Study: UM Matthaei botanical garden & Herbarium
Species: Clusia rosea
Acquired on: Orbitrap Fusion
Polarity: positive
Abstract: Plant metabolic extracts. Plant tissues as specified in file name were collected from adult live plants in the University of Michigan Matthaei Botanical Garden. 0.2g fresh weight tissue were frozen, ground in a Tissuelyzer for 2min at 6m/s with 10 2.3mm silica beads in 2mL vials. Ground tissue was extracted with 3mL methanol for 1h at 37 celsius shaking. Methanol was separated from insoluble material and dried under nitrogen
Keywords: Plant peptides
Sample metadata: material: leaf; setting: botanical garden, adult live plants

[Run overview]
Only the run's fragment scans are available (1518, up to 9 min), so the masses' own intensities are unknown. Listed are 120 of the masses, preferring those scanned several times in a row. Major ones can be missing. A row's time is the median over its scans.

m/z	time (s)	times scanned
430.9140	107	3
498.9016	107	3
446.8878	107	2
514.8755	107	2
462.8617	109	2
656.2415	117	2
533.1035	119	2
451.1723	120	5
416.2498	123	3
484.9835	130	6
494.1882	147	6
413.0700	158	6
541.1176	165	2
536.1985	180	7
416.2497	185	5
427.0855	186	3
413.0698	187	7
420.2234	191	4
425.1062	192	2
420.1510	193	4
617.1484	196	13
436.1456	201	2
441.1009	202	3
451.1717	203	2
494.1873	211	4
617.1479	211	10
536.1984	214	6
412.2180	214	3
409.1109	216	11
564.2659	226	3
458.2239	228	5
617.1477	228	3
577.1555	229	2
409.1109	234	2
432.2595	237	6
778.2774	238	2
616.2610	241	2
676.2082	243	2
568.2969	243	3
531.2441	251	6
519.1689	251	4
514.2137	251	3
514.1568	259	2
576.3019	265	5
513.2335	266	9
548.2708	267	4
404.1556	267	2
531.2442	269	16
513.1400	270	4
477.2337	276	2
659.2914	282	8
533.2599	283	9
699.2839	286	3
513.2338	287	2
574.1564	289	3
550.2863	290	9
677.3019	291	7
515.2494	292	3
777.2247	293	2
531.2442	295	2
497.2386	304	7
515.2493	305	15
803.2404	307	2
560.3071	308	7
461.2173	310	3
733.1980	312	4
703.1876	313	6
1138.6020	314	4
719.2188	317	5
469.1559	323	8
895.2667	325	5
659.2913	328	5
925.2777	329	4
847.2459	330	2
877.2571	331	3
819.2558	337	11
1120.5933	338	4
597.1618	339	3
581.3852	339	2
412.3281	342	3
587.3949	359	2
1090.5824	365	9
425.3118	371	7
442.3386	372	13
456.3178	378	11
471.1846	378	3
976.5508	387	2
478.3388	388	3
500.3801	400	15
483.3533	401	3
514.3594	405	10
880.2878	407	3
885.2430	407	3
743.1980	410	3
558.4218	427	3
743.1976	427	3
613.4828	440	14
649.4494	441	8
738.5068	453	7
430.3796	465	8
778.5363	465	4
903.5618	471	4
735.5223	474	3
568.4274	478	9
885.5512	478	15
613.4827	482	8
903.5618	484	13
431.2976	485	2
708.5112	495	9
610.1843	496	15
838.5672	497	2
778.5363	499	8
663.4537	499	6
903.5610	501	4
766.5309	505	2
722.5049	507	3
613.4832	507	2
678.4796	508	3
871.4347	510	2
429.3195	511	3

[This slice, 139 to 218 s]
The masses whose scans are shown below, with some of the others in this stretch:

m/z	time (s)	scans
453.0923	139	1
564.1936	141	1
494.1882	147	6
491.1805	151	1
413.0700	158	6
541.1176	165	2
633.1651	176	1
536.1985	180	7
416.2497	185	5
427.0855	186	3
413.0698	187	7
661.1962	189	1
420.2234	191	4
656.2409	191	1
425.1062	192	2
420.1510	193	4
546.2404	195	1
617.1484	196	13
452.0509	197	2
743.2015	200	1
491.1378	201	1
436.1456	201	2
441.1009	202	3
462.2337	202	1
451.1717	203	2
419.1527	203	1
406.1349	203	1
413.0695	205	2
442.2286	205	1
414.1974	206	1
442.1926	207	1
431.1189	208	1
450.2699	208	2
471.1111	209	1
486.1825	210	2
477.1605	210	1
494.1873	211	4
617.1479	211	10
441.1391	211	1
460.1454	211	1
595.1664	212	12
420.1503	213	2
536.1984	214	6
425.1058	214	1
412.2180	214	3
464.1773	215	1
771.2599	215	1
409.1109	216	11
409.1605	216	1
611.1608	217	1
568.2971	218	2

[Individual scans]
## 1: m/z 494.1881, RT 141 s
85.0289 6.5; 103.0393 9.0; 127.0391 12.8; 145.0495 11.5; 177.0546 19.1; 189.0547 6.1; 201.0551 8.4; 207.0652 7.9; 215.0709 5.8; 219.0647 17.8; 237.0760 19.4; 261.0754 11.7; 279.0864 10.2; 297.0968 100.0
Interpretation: Ion C20H32NO13+, likely [M+NH4]+ of C20H28O13; structure open. Estimated probability 0.92.
Fragment ions: 85.0289: C4H5O2+ | 103.0393: C4H7O3+ | 145.0495: C6H9O4+ | 177.0546: C10H9O3+ | 189.0547: C11H9O3+ | 201.0551: C12H9O3+ | 207.0652: C11H11O4+ | 215.0709: C13H11O3+ | 219.0647: C12H11O4+ | 237.0760: C12H13O5+ | 261.0754: C14H13O5+ | 297.0968: C14H17O7+

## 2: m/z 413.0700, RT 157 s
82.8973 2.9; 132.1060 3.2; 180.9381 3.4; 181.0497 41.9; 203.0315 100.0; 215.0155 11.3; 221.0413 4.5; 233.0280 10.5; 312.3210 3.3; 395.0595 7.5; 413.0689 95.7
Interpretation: Ion C15H18NaO12+, likely [M+Na]+ of C15H18O12; structure open. Estimated probability 0.99. Likely class: Organooxygen compounds.
Fragment ions: 181.0497: C9H9O4+ | 203.0315: C9H8NaO4+ | 215.0155: C6H8NaO7+ | 221.0413: C9H10NaO5+ | 395.0595: C15H16NaO11+ loss of H2O | 413.0689: C15H18NaO12+ precursor
Candidates for C15H18O12 [M+Na]+, with the chance of each: COc1cc(C(=O)OC(C(=O)O)C(O)C(O)C(O)C(=O)O)cc(OC)c1O (in silico) 0.18 | other 0.82

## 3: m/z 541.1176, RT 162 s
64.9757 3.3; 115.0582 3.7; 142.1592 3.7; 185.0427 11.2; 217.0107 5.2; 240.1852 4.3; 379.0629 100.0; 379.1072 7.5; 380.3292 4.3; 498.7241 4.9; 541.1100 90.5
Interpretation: Tentative formulas, best first: C22H30NaO10S2+, score 0.29. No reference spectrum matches.

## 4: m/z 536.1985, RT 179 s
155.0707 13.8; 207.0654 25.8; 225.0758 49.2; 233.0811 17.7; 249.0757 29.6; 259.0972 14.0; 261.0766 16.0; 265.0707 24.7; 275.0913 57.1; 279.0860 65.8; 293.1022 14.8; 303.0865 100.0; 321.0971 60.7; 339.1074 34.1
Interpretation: Ion C22H34NO14+, likely [M+NH4]+ of C22H30O14; structure open. Estimated probability 0.98.
Fragment ions: 155.0707: C8H11O3+ | 207.0654: C11H11O4+ | 225.0758: C11H13O5+ | 233.0811: C13H13O4+ | 249.0757: C13H13O5+ | 259.0972: C15H15O4+ | 261.0766: C14H13O5+ | 265.0707: C13H13O6+ | 275.0913: C15H15O5+ | 279.0860: C14H15O6+ | 293.1022: C15H17O6+ | 339.1074: C16H19O8+

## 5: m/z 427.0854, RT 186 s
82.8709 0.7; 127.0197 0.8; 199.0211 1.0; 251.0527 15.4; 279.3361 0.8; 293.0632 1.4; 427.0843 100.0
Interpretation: Composition C16H20NaO12+; not identified further. Estimated probability 0.97.
Fragment ions: 199.0211: C6H8NaO6+ | 251.0527: C10H12NaO6+ | 293.0632: C12H14NaO7+ | 427.0843: C16H20NaO12+ precursor

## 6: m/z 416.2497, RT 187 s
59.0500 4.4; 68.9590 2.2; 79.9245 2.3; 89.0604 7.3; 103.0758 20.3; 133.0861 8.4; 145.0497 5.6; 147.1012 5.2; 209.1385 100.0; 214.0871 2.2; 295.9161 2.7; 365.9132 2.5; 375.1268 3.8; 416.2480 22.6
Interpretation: Best ion formula, uncertain: C17H38NO10+. The call may need more than this one scan. Estimated probability 0.55.
Fragment ions: 59.0500: C3H7O+ | 89.0604: C4H9O2+ | 103.0758: C5H11O2+ | 133.0861: C6H13O3+ | 145.0497: C6H9O4+ | 147.1012: C7H15O3+ | 209.1385: C9H21O5+ | 416.2480: C17H38NO10+ precursor

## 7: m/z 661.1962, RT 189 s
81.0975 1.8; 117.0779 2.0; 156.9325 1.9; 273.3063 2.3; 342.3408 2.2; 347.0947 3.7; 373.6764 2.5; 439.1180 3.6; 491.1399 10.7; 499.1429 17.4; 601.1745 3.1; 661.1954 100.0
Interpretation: Best ion formula, uncertain: C26H38NaO18+. Estimated probability 0.74.
Fragment ions: 347.0947: C12H20NaO10+ | 491.1399: C20H27O14+ | 499.1429: C20H28NaO13+ | 601.1745: C24H34NaO16+ loss of C2H4O2 | 661.1954: C26H38NaO18+ precursor

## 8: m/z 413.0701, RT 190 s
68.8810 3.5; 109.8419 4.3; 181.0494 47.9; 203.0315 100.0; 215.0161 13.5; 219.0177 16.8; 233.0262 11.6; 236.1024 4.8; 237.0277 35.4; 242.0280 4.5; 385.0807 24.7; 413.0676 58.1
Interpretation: Ion C15H18NaO12+, likely [M+Na]+ of C15H18O12; structure open. Estimated probability 0.95. Likely class: Organooxygen compounds.
Fragment ions: 181.0494: C9H9O4+ | 203.0315: C9H8NaO4+ | 215.0161: C6H8NaO7+ | 233.0262: C6H10NaO8+ | 413.0676: C15H18NaO12+ precursor
Candidates for C15H18O12 [M+Na]+, with the chance of each: COc1cc(C(=O)OC(C(=O)O)C(O)C(O)C(O)C(=O)O)cc(OC)c1O (in silico) 0.18 | other 0.82

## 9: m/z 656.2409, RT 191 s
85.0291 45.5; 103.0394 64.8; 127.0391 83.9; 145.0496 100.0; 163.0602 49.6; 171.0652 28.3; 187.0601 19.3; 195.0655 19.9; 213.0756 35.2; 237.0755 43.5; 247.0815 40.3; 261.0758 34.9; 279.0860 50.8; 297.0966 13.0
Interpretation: Composition C26H42NO18+; not identified further. Estimated probability 0.98.
Fragment ions: 85.0291: C4H5O2+ | 103.0394: C4H7O3+ | 145.0496: C6H9O4+ | 163.0602: C6H11O5+ | 171.0652: C8H11O4+ | 187.0601: C8H11O5+ | 195.0655: C10H11O4+ | 213.0756: C10H13O5+ | 237.0755: C12H13O5+ | 247.0815: C10H15O7+ | 261.0758: C14H13O5+ | 279.0860: C14H15O6+ | 297.0966: C14H17O7+

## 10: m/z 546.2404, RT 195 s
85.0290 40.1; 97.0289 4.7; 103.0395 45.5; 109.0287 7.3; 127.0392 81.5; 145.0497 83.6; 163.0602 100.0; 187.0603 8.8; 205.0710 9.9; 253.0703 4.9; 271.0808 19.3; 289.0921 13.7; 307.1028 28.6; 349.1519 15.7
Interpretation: Ion C21H40NO15+, likely [M+NH4]+ of C21H36O15; structure open. Estimated probability 0.99. Likely class: Saccharolipids.
Fragment ions: 85.0290: C4H5O2+ | 97.0289: C5H5O2+ | 103.0395: C4H7O3+ | 109.0287: C6H5O2+ | 145.0497: C6H9O4+ | 163.0602: C6H11O5+ | 187.0603: C8H11O5+ | 205.0710: C8H13O6+ | 253.0703: C12H13O6+ | 271.0808: C12H15O7+ | 289.0921: C12H17O8+ | 307.1028: C12H19O9+ | 349.1519: C18H23NO6+•

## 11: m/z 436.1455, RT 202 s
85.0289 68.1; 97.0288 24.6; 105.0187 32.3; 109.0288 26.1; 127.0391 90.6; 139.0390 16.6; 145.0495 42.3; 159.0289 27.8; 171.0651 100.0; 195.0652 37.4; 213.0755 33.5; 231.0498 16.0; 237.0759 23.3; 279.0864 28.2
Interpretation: Composition C17H26NO12+; not identified further. Estimated probability 0.99. Likely class: Organooxygen compounds.
Fragment ions: 85.0289: C4H5O2+ | 97.0288: C5H5O2+ | 105.0187: C3H5O4+ | 109.0288: C6H5O2+ | 139.0390: C7H7O3+ | 145.0495: C6H9O4+ | 159.0289: C6H7O5+ | 171.0651: C8H11O4+ | 195.0652: C10H11O4+ | 213.0755: C10H13O5+ | 231.0498: C9H11O7+ | 237.0759: C12H13O5+ | 279.0864: C14H15O6+

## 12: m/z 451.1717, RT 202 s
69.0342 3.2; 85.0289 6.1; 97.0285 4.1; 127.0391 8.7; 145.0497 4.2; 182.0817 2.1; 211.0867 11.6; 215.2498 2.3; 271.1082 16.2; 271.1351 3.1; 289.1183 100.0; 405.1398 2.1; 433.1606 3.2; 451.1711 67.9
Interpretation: Precursor loses C6H10O5 to 289.1183, C6H12O6 to 271.1082. Tentative formulas, best first: C21H27N2O9+, score 0.87. If right, neutral C21H26N2O9, [M+H]+. Assuming C21H27N2O9+: fragments: 289.1183 C15H17N2O4+, 271.1082 C15H15N2O3+, 211.0867 C13H11N2O+, 145.0497 C6H9O4+, 97.0285 C5H5O2+, 85.0289 C4H5O2+. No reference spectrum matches.

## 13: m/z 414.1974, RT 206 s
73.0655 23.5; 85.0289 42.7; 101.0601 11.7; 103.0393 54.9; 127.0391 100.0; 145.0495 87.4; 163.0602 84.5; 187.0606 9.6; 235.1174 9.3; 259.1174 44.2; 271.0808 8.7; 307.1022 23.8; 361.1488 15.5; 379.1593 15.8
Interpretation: Ion C16H32NO11+, likely [M+NH4]+ of C16H28O11; structure open. Estimated probability 0.97.
Fragment ions: 73.0655: C4H9O+ | 85.0289: C4H5O2+ | 101.0601: C5H9O2+ | 103.0393: C4H7O3+ | 145.0495: C6H9O4+ | 163.0602: C6H11O5+ | 187.0606: C8H11O5+ | 235.1174: C10H19O6+ | 361.1488: C16H25O9+ loss of 2 H2O + NH3 | 379.1593: C16H27O10+ loss of H2O + NH3

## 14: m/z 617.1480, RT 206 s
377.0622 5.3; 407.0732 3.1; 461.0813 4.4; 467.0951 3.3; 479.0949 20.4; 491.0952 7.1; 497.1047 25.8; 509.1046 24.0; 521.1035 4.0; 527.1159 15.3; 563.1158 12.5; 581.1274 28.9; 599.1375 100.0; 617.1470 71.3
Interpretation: Likely Vicenin 2, O=c1cc(-c2ccc(O)cc2)oc2c(C3OC(CO)C(O)C(O)C3O)c(O)c(C3OC(CO)C(O)C(O)C3O)c(O)c12 (C27H30O15, [M+Na]+). Estimated probability 0.83. Likely class: Flavonoids.
Fragment ions: 377.0622: C19H14NaO7+ | 479.0949: C23H20NaO10+ | 497.1047: C23H22NaO11+ | 509.1046: C24H22NaO11+ | 527.1159: C24H24NaO12+ loss of C3H6O3 | 599.1375: C27H28NaO14+ loss of H2O | 617.1470: C27H30NaO15+ precursor
Candidates for C27H30O15 [M+Na]+, with the chance of each: Vicenin 2, O=c1cc(-c2ccc(O)cc2)oc2c(C3OC(CO)C(O)C(O)C3O)c(O)c(C3OC(CO)C(O)C(O)C3O)c(O)c12 0.83 | O=c1c(-c2ccc(O)cc2)coc2c(C3OC(CO)C(O)C(O)C3O)c(O)c(C3OC(CO)C(O)C(O)C3O)c(O)c12 0.04 | other 0.13

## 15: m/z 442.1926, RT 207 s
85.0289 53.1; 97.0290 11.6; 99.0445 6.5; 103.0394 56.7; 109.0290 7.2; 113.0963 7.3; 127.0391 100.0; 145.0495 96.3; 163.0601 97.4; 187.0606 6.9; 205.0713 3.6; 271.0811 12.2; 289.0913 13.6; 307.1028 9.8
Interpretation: Ion C17H32NO12+, likely [M+NH4]+ of C17H28O12; structure open. Estimated probability 0.99.
Fragment ions: 85.0289: C4H5O2+ | 97.0290: C5H5O2+ | 99.0445: C5H7O2+ | 103.0394: C4H7O3+ | 109.0290: C6H5O2+ | 113.0963: C7H13O+ | 145.0495: C6H9O4+ | 163.0601: C6H11O5+ | 187.0606: C8H11O5+ | 307.1028: C12H19O9+

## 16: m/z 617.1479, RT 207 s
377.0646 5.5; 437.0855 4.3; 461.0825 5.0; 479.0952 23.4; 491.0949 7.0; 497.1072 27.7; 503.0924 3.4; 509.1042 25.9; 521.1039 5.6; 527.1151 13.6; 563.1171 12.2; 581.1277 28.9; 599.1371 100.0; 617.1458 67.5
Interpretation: Likely Vicenin 2, O=c1cc(-c2ccc(O)cc2)oc2c(C3OC(CO)C(O)C(O)C3O)c(O)c(C3OC(CO)C(O)C(O)C3O)c(O)c12 (C27H30O15, [M+Na]+). Estimated probability 0.83. Likely class: Flavonoids.
Fragment ions: 377.0646: C19H14NaO7+ | 437.0855: C21H18NaO9+ | 479.0952: C23H20NaO10+ | 509.1042: C24H22NaO11+ | 527.1151: C24H24NaO12+ loss of C3H6O3 | 599.1371: C27H28NaO14+ loss of H2O | 617.1458: C27H30NaO15+ precursor
Candidates for C27H30O15 [M+Na]+, with the chance of each: Vicenin 2, O=c1cc(-c2ccc(O)cc2)oc2c(C3OC(CO)C(O)C(O)C3O)c(O)c(C3OC(CO)C(O)C(O)C3O)c(O)c12 0.83 | O=c1c(-c2ccc(O)cc2)coc2c(C3OC(CO)C(O)C(O)C3O)c(O)c(C3OC(CO)C(O)C(O)C3O)c(O)c12 0.04 | other 0.13

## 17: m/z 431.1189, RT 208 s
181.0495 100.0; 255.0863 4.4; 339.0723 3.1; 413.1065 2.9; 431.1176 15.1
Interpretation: Best ion formula, uncertain: C18H23O12+. Estimated probability 0.80.
Fragment ions: 181.0495: C9H9O4+ | 255.0863: C12H15O6+ | 431.1176: C18H23O12+ precursor

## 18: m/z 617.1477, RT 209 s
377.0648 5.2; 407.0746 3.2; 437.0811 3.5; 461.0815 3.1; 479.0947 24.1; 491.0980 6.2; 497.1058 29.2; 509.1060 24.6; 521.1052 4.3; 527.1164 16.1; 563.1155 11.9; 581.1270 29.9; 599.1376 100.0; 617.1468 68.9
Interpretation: Likely Vicenin 2, O=c1cc(-c2ccc(O)cc2)oc2c(C3OC(CO)C(O)C(O)C3O)c(O)c(C3OC(CO)C(O)C(O)C3O)c(O)c12 (C27H30O15, [M+Na]+). Estimated probability 0.83. Likely class: Flavonoids.
Fragment ions: 377.0648: C19H14NaO7+ | 479.0947: C23H20NaO10+ | 491.0980: C26H19O10+ | 497.1058: C23H22NaO11+ | 509.1060: C24H22NaO11+ | 527.1164: C24H24NaO12+ loss of C3H6O3 | 599.1376: C27H28NaO14+ loss of H2O | 617.1468: C27H30NaO15+ precursor
Candidates for C27H30O15 [M+Na]+, with the chance of each: Vicenin 2, O=c1cc(-c2ccc(O)cc2)oc2c(C3OC(CO)C(O)C(O)C3O)c(O)c(C3OC(CO)C(O)C(O)C3O)c(O)c12 0.83 | O=c1c(-c2ccc(O)cc2)coc2c(C3OC(CO)C(O)C(O)C3O)c(O)c(C3OC(CO)C(O)C(O)C3O)c(O)c12 0.04 | other 0.13

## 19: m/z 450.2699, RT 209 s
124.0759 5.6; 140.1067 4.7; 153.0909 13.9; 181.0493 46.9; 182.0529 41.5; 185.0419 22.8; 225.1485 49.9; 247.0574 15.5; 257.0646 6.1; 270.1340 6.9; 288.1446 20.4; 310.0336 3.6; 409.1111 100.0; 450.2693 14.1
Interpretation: Composition C21H40NO9+; not identified further. This scan alone may not settle the call. Much of the strong signal is not assigned to this ion.

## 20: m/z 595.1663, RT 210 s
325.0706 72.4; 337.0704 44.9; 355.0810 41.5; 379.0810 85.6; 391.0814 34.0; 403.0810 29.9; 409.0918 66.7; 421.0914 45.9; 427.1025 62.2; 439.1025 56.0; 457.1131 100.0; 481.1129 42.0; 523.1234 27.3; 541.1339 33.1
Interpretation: Neutral formula C27H30O15 ([M+H]+); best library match Vicenin 2, SMILES O=c1cc(-c2ccc(O)cc2)oc2c(C3OC(CO)C(O)C(O)C3O)c(O)c(C3OC(CO)C(O)C(O)C3O)c(O)c12. Isomers are not excluded. (Phenylpropanoids and polyketides > Flavonoids).
Fragment ions: 325.0706: C18H13O6+ | 337.0704: C19H13O6+ | 355.0810: C19H15O7+ | 427.1025: C22H19O9+ | 457.1131: C23H21O10+ | 481.1129: C25H21O10+ | 523.1234: C27H23O11+ | 541.1339: C27H25O12+ loss of 3 H2O

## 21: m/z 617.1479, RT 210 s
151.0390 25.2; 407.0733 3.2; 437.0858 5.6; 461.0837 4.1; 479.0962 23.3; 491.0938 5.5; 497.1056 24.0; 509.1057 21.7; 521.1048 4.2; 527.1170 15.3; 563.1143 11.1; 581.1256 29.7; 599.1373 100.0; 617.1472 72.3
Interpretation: Likely Vicenin 2, O=c1cc(-c2ccc(O)cc2)oc2c(C3OC(CO)C(O)C(O)C3O)c(O)c(C3OC(CO)C(O)C(O)C3O)c(O)c12 (C27H30O15, [M+Na]+). Estimated probability 0.83. Likely class: Flavonoids.
Fragment ions: 151.0390: C8H7O3+ | 437.0858: C21H18NaO9+ | 497.1056: C23H22NaO11+ | 509.1057: C24H22NaO11+ | 599.1373: C27H28NaO14+ loss of H2O | 617.1472: C27H30NaO15+ precursor
Candidates for C27H30O15 [M+Na]+, with the chance of each: Vicenin 2, O=c1cc(-c2ccc(O)cc2)oc2c(C3OC(CO)C(O)C(O)C3O)c(O)c(C3OC(CO)C(O)C(O)C3O)c(O)c12 0.83 | O=c1c(-c2ccc(O)cc2)coc2c(C3OC(CO)C(O)C(O)C3O)c(O)c(C3OC(CO)C(O)C(O)C3O)c(O)c12 0.04 | other 0.13

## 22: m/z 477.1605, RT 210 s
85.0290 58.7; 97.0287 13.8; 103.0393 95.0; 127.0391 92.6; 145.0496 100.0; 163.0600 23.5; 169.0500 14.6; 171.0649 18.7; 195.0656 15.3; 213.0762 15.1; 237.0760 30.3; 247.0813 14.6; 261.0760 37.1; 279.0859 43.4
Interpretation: Ion C20H29O13+, likely [M+H]+ of C20H28O13; structure open. Estimated probability 0.99. Likely class: Saccharolipids.
Fragment ions: 85.0290: C4H5O2+ | 97.0287: C5H5O2+ | 103.0393: C4H7O3+ | 145.0496: C6H9O4+ | 163.0600: C6H11O5+ | 169.0500: C8H9O4+ | 171.0649: C8H11O4+ | 195.0656: C10H11O4+ | 213.0762: C10H13O5+ | 237.0760: C12H13O5+ | 247.0813: C10H15O7+ | 261.0760: C14H13O5+ | 279.0859: C14H15O6+

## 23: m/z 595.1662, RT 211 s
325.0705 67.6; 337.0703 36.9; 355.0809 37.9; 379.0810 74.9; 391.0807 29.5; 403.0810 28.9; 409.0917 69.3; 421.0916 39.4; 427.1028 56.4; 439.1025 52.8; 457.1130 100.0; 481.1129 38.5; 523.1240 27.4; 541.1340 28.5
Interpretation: [M+H]+, C27H30O15, O=c1cc(-c2ccc(O)cc2)oc2c(C3OC(CO)C(O)C(O)C3O)c(O)c(C3OC(CO)C(O)C(O)C3O)c(O)c12, Vicenin 2 [level 2]. Compound class: Flavonoids.
Fragment ions: 325.0705: C18H13O6+ | 337.0703: C19H13O6+ | 355.0809: C19H15O7+ | 427.1028: C22H19O9+ | 457.1130: C23H21O10+ | 481.1129: C25H21O10+ | 523.1240: C27H23O11+ | 541.1340: C27H25O12+ loss of 3 H2O

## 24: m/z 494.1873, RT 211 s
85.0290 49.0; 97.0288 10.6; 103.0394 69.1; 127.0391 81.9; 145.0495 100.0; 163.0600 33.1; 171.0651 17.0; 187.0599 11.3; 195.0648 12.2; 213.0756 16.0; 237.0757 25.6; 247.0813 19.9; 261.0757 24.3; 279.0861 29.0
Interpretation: Appears at about the same time as scan 22, and the two masses fit one molecule, C20H28O13, as [M+H]+ there and [M+NH4]+ here. That would make the ion C20H32NO13+.
Fragment ions: 85.0290: C4H5O2+ | 97.0288: C5H5O2+ | 103.0394: C4H7O3+ | 145.0495: C6H9O4+ | 163.0600: C6H11O5+ | 171.0651: C8H11O4+ | 187.0599: C8H11O5+ | 195.0648: C10H11O4+ | 213.0756: C10H13O5+ | 237.0757: C12H13O5+ | 247.0813: C10H15O7+ | 261.0757: C14H13O5+

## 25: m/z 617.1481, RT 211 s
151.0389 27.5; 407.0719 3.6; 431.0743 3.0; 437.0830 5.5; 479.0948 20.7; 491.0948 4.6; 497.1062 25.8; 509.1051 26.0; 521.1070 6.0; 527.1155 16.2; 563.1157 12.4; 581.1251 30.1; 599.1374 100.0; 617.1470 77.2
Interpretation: Likely Vicenin 2, O=c1cc(-c2ccc(O)cc2)oc2c(C3OC(CO)C(O)C(O)C3O)c(O)c(C3OC(CO)C(O)C(O)C3O)c(O)c12 (C27H30O15, [M+Na]+). Estimated probability 0.83. Likely class: Flavonoids.
Fragment ions: 151.0389: C8H7O3+ | 437.0830: C21H18NaO9+ | 479.0948: C23H20NaO10+ | 509.1051: C24H22NaO11+ | 527.1155: C24H24NaO12+ loss of C3H6O3 | 599.1374: C27H28NaO14+ loss of H2O | 617.1470: C27H30NaO15+ precursor
Candidates for C27H30O15 [M+Na]+, with the chance of each: Vicenin 2, O=c1cc(-c2ccc(O)cc2)oc2c(C3OC(CO)C(O)C(O)C3O)c(O)c(C3OC(CO)C(O)C(O)C3O)c(O)c12 0.83 | O=c1c(-c2ccc(O)cc2)coc2c(C3OC(CO)C(O)C(O)C3O)c(O)c(C3OC(CO)C(O)C(O)C3O)c(O)c12 0.04 | other 0.13

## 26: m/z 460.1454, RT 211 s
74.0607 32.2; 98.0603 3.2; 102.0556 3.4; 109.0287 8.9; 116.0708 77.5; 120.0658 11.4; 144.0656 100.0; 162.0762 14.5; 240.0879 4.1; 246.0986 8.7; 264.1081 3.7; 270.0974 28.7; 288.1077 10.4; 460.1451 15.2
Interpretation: Ion C19H26NO12+, likely [M+H]+ of C19H25NO12; structure open. Estimated probability 0.87.
Fragment ions: 74.0607: C3H8NO+ | 109.0287: C6H5O2+ | 116.0708: C5H10NO2+ | 120.0658: C4H10NO3+ | 144.0656: C6H10NO3+ | 162.0762: C6H12NO4+ | 270.0974: C12H16NO6+ | 288.1077: C12H18NO7+ | 460.1451: C19H26NO12+ precursor

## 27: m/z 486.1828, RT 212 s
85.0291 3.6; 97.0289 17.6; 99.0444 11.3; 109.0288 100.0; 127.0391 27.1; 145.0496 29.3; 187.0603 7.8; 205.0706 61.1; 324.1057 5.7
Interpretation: Ion C18H32NO14+, likely [M+NH4]+ of C18H28O14; structure open. Estimated probability 0.99.
Fragment ions: 97.0289: C5H5O2+ | 99.0444: C5H7O2+ | 109.0288: C6H5O2+ | 145.0496: C6H9O4+ | 187.0603: C8H11O5+ | 205.0706: C8H13O6+
Candidates for C18H28O14 [M+NH4]+, with the chance of each: CC(=O)OCC1OC(OC2(COC(C)=O)OC(CO)C(O)C2O)C(O)C(OC(C)=O)C1O 0.06 | CC(=O)OCC1OC(CO)(OC2OC(CO)C(O)C(OC(C)=O)C2O)C(O)C1OC(C)=O 0.05 | CC(=O)OCC1OC(OC2(CO)OC(COC(C)=O)C(OC(C)=O)C2O)C(O)C(O)C1O 0.04 | other 0.85

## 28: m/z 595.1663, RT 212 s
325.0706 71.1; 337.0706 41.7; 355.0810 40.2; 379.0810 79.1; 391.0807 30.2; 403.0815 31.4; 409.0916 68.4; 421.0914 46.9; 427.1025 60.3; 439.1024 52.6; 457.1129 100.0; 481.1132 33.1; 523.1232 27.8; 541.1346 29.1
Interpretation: Level 2: Vicenin 2 | C27H30O15 | [M+H]+ | O=c1cc(-c2ccc(O)cc2)oc2c(C3OC(CO)C(O)C(O)C3O)c(O)c(C3OC(CO)C(O)C(O)C3O)c(O)c12. Compound class: Flavonoids.
Fragment ions: 325.0706: C18H13O6+ | 337.0706: C19H13O6+ | 355.0810: C19H15O7+ | 427.1025: C22H19O9+ | 457.1129: C23H21O10+ | 481.1132: C25H21O10+ | 523.1232: C27H23O11+ | 541.1346: C27H25O12+ loss of 3 H2O

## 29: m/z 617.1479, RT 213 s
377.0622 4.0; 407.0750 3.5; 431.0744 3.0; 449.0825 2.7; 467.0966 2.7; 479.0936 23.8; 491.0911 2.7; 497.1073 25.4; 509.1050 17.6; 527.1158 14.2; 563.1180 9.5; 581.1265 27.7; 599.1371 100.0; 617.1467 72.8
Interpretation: Likely Vicenin 2, O=c1cc(-c2ccc(O)cc2)oc2c(C3OC(CO)C(O)C(O)C3O)c(O)c(C3OC(CO)C(O)C(O)C3O)c(O)c12 (C27H30O15, [M+Na]+). Estimated probability 0.83. Likely class: Flavonoids.
Fragment ions: 479.0936: C23H20NaO10+ | 509.1050: C24H22NaO11+ | 527.1158: C24H24NaO12+ loss of C3H6O3 | 599.1371: C27H28NaO14+ loss of H2O | 617.1467: C27H30NaO15+ precursor
Candidates for C27H30O15 [M+Na]+, with the chance of each: Vicenin 2, O=c1cc(-c2ccc(O)cc2)oc2c(C3OC(CO)C(O)C(O)C3O)c(O)c(C3OC(CO)C(O)C(O)C3O)c(O)c12 0.83 | O=c1c(-c2ccc(O)cc2)coc2c(C3OC(CO)C(O)C(O)C3O)c(O)c(C3OC(CO)C(O)C(O)C3O)c(O)c12 0.04 | other 0.13

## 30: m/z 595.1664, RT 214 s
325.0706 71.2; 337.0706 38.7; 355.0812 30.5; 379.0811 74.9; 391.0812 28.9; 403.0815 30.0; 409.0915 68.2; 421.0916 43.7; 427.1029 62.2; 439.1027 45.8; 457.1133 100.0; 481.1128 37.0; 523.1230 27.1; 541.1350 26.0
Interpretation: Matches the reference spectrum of Vicenin 2. Formula C27H30O15, ion [M+H]+, structure O=c1cc(-c2ccc(O)cc2)oc2c(C3OC(CO)C(O)C(O)C3O)c(O)c(C3OC(CO)C(O)C(O)C3O)c(O)c12. Class: Flavonoids.
Fragment ions: 325.0706: C18H13O6+ | 337.0706: C19H13O6+ | 355.0812: C19H15O7+ | 427.1029: C22H19O9+ | 457.1133: C23H21O10+ | 481.1128: C25H21O10+ | 523.1230: C27H23O11+ | 541.1350: C27H25O12+ loss of 3 H2O

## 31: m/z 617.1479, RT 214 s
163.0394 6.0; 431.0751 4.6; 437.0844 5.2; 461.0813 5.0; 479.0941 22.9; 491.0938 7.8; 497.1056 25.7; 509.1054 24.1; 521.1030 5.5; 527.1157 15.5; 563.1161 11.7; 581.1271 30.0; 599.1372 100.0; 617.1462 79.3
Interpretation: Likely Vicenin 2, O=c1cc(-c2ccc(O)cc2)oc2c(C3OC(CO)C(O)C(O)C3O)c(O)c(C3OC(CO)C(O)C(O)C3O)c(O)c12 (C27H30O15, [M+Na]+). Estimated probability 0.83. Likely class: Flavonoids.
Fragment ions: 163.0394: C9H7O3+ | 431.0751: C24H15O8+ | 437.0844: C21H18NaO9+ | 479.0941: C23H20NaO10+ | 497.1056: C23H22NaO11+ | 509.1054: C24H22NaO11+ | 527.1157: C24H24NaO12+ loss of C3H6O3 | 599.1372: C27H28NaO14+ loss of H2O | 617.1462: C27H30NaO15+ precursor
Candidates for C27H30O15 [M+Na]+, with the chance of each: Vicenin 2, O=c1cc(-c2ccc(O)cc2)oc2c(C3OC(CO)C(O)C(O)C3O)c(O)c(C3OC(CO)C(O)C(O)C3O)c(O)c12 0.83 | O=c1c(-c2ccc(O)cc2)coc2c(C3OC(CO)C(O)C(O)C3O)c(O)c(C3OC(CO)C(O)C(O)C3O)c(O)c12 0.04 | other 0.13

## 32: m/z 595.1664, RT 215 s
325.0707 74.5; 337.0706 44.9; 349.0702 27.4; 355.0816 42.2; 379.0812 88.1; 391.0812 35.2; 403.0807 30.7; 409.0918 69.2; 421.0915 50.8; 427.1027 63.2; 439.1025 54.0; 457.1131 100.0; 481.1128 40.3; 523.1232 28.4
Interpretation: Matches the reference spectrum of Vicenin 2. Formula C27H30O15, ion [M+H]+, structure c1(=O)cc(-c2ccc(O)cc2)oc2c(C3OC(CO)C(O)C(O)C3O)c(O)c(C3OC(CO)C(O)C(O)C3O)c(O)c12. Class: Flavonoids.
Fragment ions: 325.0707: C18H13O6+ | 337.0706: C19H13O6+ | 355.0816: C19H15O7+ | 427.1027: C22H19O9+ | 457.1131: C23H21O10+ | 481.1128: C25H21O10+ | 523.1232: C27H23O11+

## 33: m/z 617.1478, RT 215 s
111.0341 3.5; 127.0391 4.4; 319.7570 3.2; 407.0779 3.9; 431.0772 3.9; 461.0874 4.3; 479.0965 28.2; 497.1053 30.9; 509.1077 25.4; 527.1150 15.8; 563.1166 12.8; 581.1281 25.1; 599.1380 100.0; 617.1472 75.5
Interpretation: Likely Vicenin 2, O=c1cc(-c2ccc(O)cc2)oc2c(C3OC(CO)C(O)C(O)C3O)c(O)c(C3OC(CO)C(O)C(O)C3O)c(O)c12 (C27H30O15, [M+Na]+). Estimated probability 0.82. Likely class: Flavonoids.
Fragment ions: 461.0874: C25H17O9+ | 497.1053: C23H22NaO11+ | 527.1150: C24H24NaO12+ loss of C3H6O3 | 599.1380: C27H28NaO14+ loss of H2O | 617.1472: C27H30NaO15+ precursor
Candidates for C27H30O15 [M+Na]+, with the chance of each: Vicenin 2, O=c1cc(-c2ccc(O)cc2)oc2c(C3OC(CO)C(O)C(O)C3O)c(O)c(C3OC(CO)C(O)C(O)C3O)c(O)c12 0.82 | O=c1c(-c2ccc(O)cc2)coc2c(C3OC(CO)C(O)C(O)C3O)c(O)c(C3OC(CO)C(O)C(O)C3O)c(O)c12 0.04 | other 0.14

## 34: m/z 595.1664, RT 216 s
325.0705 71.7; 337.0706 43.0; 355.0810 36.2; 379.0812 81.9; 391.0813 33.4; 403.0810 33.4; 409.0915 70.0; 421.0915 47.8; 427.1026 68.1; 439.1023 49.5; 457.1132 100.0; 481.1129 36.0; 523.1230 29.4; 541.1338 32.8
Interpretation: Putatively Vicenin 2 (C27H30O15, [M+H]+): O=c1cc(-c2ccc(O)cc2)oc2c(C3OC(CO)C(O)C(O)C3O)c(O)c(C3OC(CO)C(O)C(O)C3O)c(O)c12. Compound class: Phenylpropanoids and polyketides > Flavonoids.
Fragment ions: 325.0705: C18H13O6+ | 337.0706: C19H13O6+ | 355.0810: C19H15O7+ | 427.1026: C22H19O9+ | 457.1132: C23H21O10+ | 481.1129: C25H21O10+ | 523.1230: C27H23O11+ | 541.1338: C27H25O12+ loss of 3 H2O

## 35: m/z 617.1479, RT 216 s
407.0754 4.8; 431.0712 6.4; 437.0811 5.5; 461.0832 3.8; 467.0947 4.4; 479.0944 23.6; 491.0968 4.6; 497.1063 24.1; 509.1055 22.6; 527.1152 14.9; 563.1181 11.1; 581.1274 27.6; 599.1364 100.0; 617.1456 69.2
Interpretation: Likely Vicenin 2, O=c1cc(-c2ccc(O)cc2)oc2c(C3OC(CO)C(O)C(O)C3O)c(O)c(C3OC(CO)C(O)C(O)C3O)c(O)c12 (C27H30O15, [M+Na]+). Estimated probability 0.83. Likely class: Flavonoids.
Fragment ions: 407.0754: C20H16NaO8+ | 467.0947: C22H20NaO10+ | 479.0944: C23H20NaO10+ | 509.1055: C24H22NaO11+ | 527.1152: C24H24NaO12+ loss of C3H6O3 | 599.1364: C27H28NaO14+ loss of H2O | 617.1456: C27H30NaO15+ precursor
Candidates for C27H30O15 [M+Na]+, with the chance of each: Vicenin 2, O=c1cc(-c2ccc(O)cc2)oc2c(C3OC(CO)C(O)C(O)C3O)c(O)c(C3OC(CO)C(O)C(O)C3O)c(O)c12 0.83 | O=c1c(-c2ccc(O)cc2)coc2c(C3OC(CO)C(O)C(O)C3O)c(O)c(C3OC(CO)C(O)C(O)C3O)c(O)c12 0.04 | other 0.13

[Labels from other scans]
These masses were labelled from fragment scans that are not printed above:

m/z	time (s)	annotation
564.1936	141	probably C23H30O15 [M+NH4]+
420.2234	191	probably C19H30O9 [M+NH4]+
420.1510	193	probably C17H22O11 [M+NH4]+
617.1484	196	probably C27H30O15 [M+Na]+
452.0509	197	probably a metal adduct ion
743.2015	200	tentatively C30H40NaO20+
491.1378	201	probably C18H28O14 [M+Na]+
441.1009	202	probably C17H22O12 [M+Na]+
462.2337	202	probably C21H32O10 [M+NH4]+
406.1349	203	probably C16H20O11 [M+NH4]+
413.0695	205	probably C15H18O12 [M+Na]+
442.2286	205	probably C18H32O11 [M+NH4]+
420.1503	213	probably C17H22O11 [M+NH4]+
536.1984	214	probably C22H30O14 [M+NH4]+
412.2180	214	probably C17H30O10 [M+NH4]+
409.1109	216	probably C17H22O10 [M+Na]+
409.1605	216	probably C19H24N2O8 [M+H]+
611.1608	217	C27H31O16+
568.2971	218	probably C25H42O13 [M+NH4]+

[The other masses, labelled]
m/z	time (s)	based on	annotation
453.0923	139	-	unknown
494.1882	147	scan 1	probably C20H28O13 [M+NH4]+
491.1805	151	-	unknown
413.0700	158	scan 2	probably C15H18O12 [M+Na]+
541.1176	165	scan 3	unknown
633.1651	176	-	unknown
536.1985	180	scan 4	probably C22H30O14 [M+NH4]+
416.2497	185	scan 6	tentatively C17H38NO10+
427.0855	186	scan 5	C16H20NaO12+
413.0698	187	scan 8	probably C15H18O12 [M+Na]+
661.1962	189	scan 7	tentatively C26H38NaO18+
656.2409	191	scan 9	C26H42NO18+
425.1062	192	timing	probably [M+Na]+ of the molecule that gives 420.1510 (C17H22O11)
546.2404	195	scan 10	probably C21H36O15 [M+NH4]+
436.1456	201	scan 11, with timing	probably [M+NH4]+ of the molecule that gives 441.1009 (C17H22O12)
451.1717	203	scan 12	unknown
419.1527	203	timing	probably [M+Na]+ of the molecule that gives 414.1974 (C16H28O11)
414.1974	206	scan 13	probably C16H28O11 [M+NH4]+
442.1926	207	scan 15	probably C17H28O12 [M+NH4]+
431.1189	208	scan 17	tentatively C18H23O12+
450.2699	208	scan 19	probably C21H40NO9+ (the spectrum may be mixed)
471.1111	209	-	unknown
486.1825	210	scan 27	probably C18H28O14 [M+NH4]+
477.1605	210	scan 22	probably C20H28O13 [M+H]+
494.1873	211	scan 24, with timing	probably [M+NH4]+ of the molecule that gives 477.1605 (C20H28O13)
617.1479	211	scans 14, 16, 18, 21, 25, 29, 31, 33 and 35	likely Vicenin 2, C27H30O15 [M+Na]+
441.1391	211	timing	probably [M+H-2H2O]+ of the molecule that gives 477.1605 (C20H28O13)
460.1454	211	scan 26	probably C19H25NO12 [M+H]+
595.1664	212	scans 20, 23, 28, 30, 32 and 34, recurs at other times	putatively Vicenin 2, C27H30O15 [M+H]+ (perhaps background, or a peak's tail)
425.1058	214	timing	probably [M+Na]+ of the molecule that gives 420.1503 (C17H22O11)
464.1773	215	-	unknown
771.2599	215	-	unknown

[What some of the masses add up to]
- At 193 s, 2 masses probably come from one molecule, C17H22O11: 420.1510 [M+NH4]+ and 425.1062 [M+Na]+.
- At 202 s, 2 masses probably come from one molecule, C17H22O12: 441.1009 [M+Na]+ and 436.1456 [M+NH4]+.
- At 206 s, 2 masses probably come from one molecule, C16H28O11: 414.1974 [M+NH4]+ and 419.1527 [M+Na]+.
- At 210 s, 3 masses probably come from one molecule, C20H28O13: 477.1605 [M+H]+, 494.1873 [M+NH4]+ and 441.1391 [M+H-2H2O]+.
- At 213 s, 2 masses probably come from one molecule, C17H22O11: 420.1503 [M+NH4]+ and 425.1058 [M+Na]+.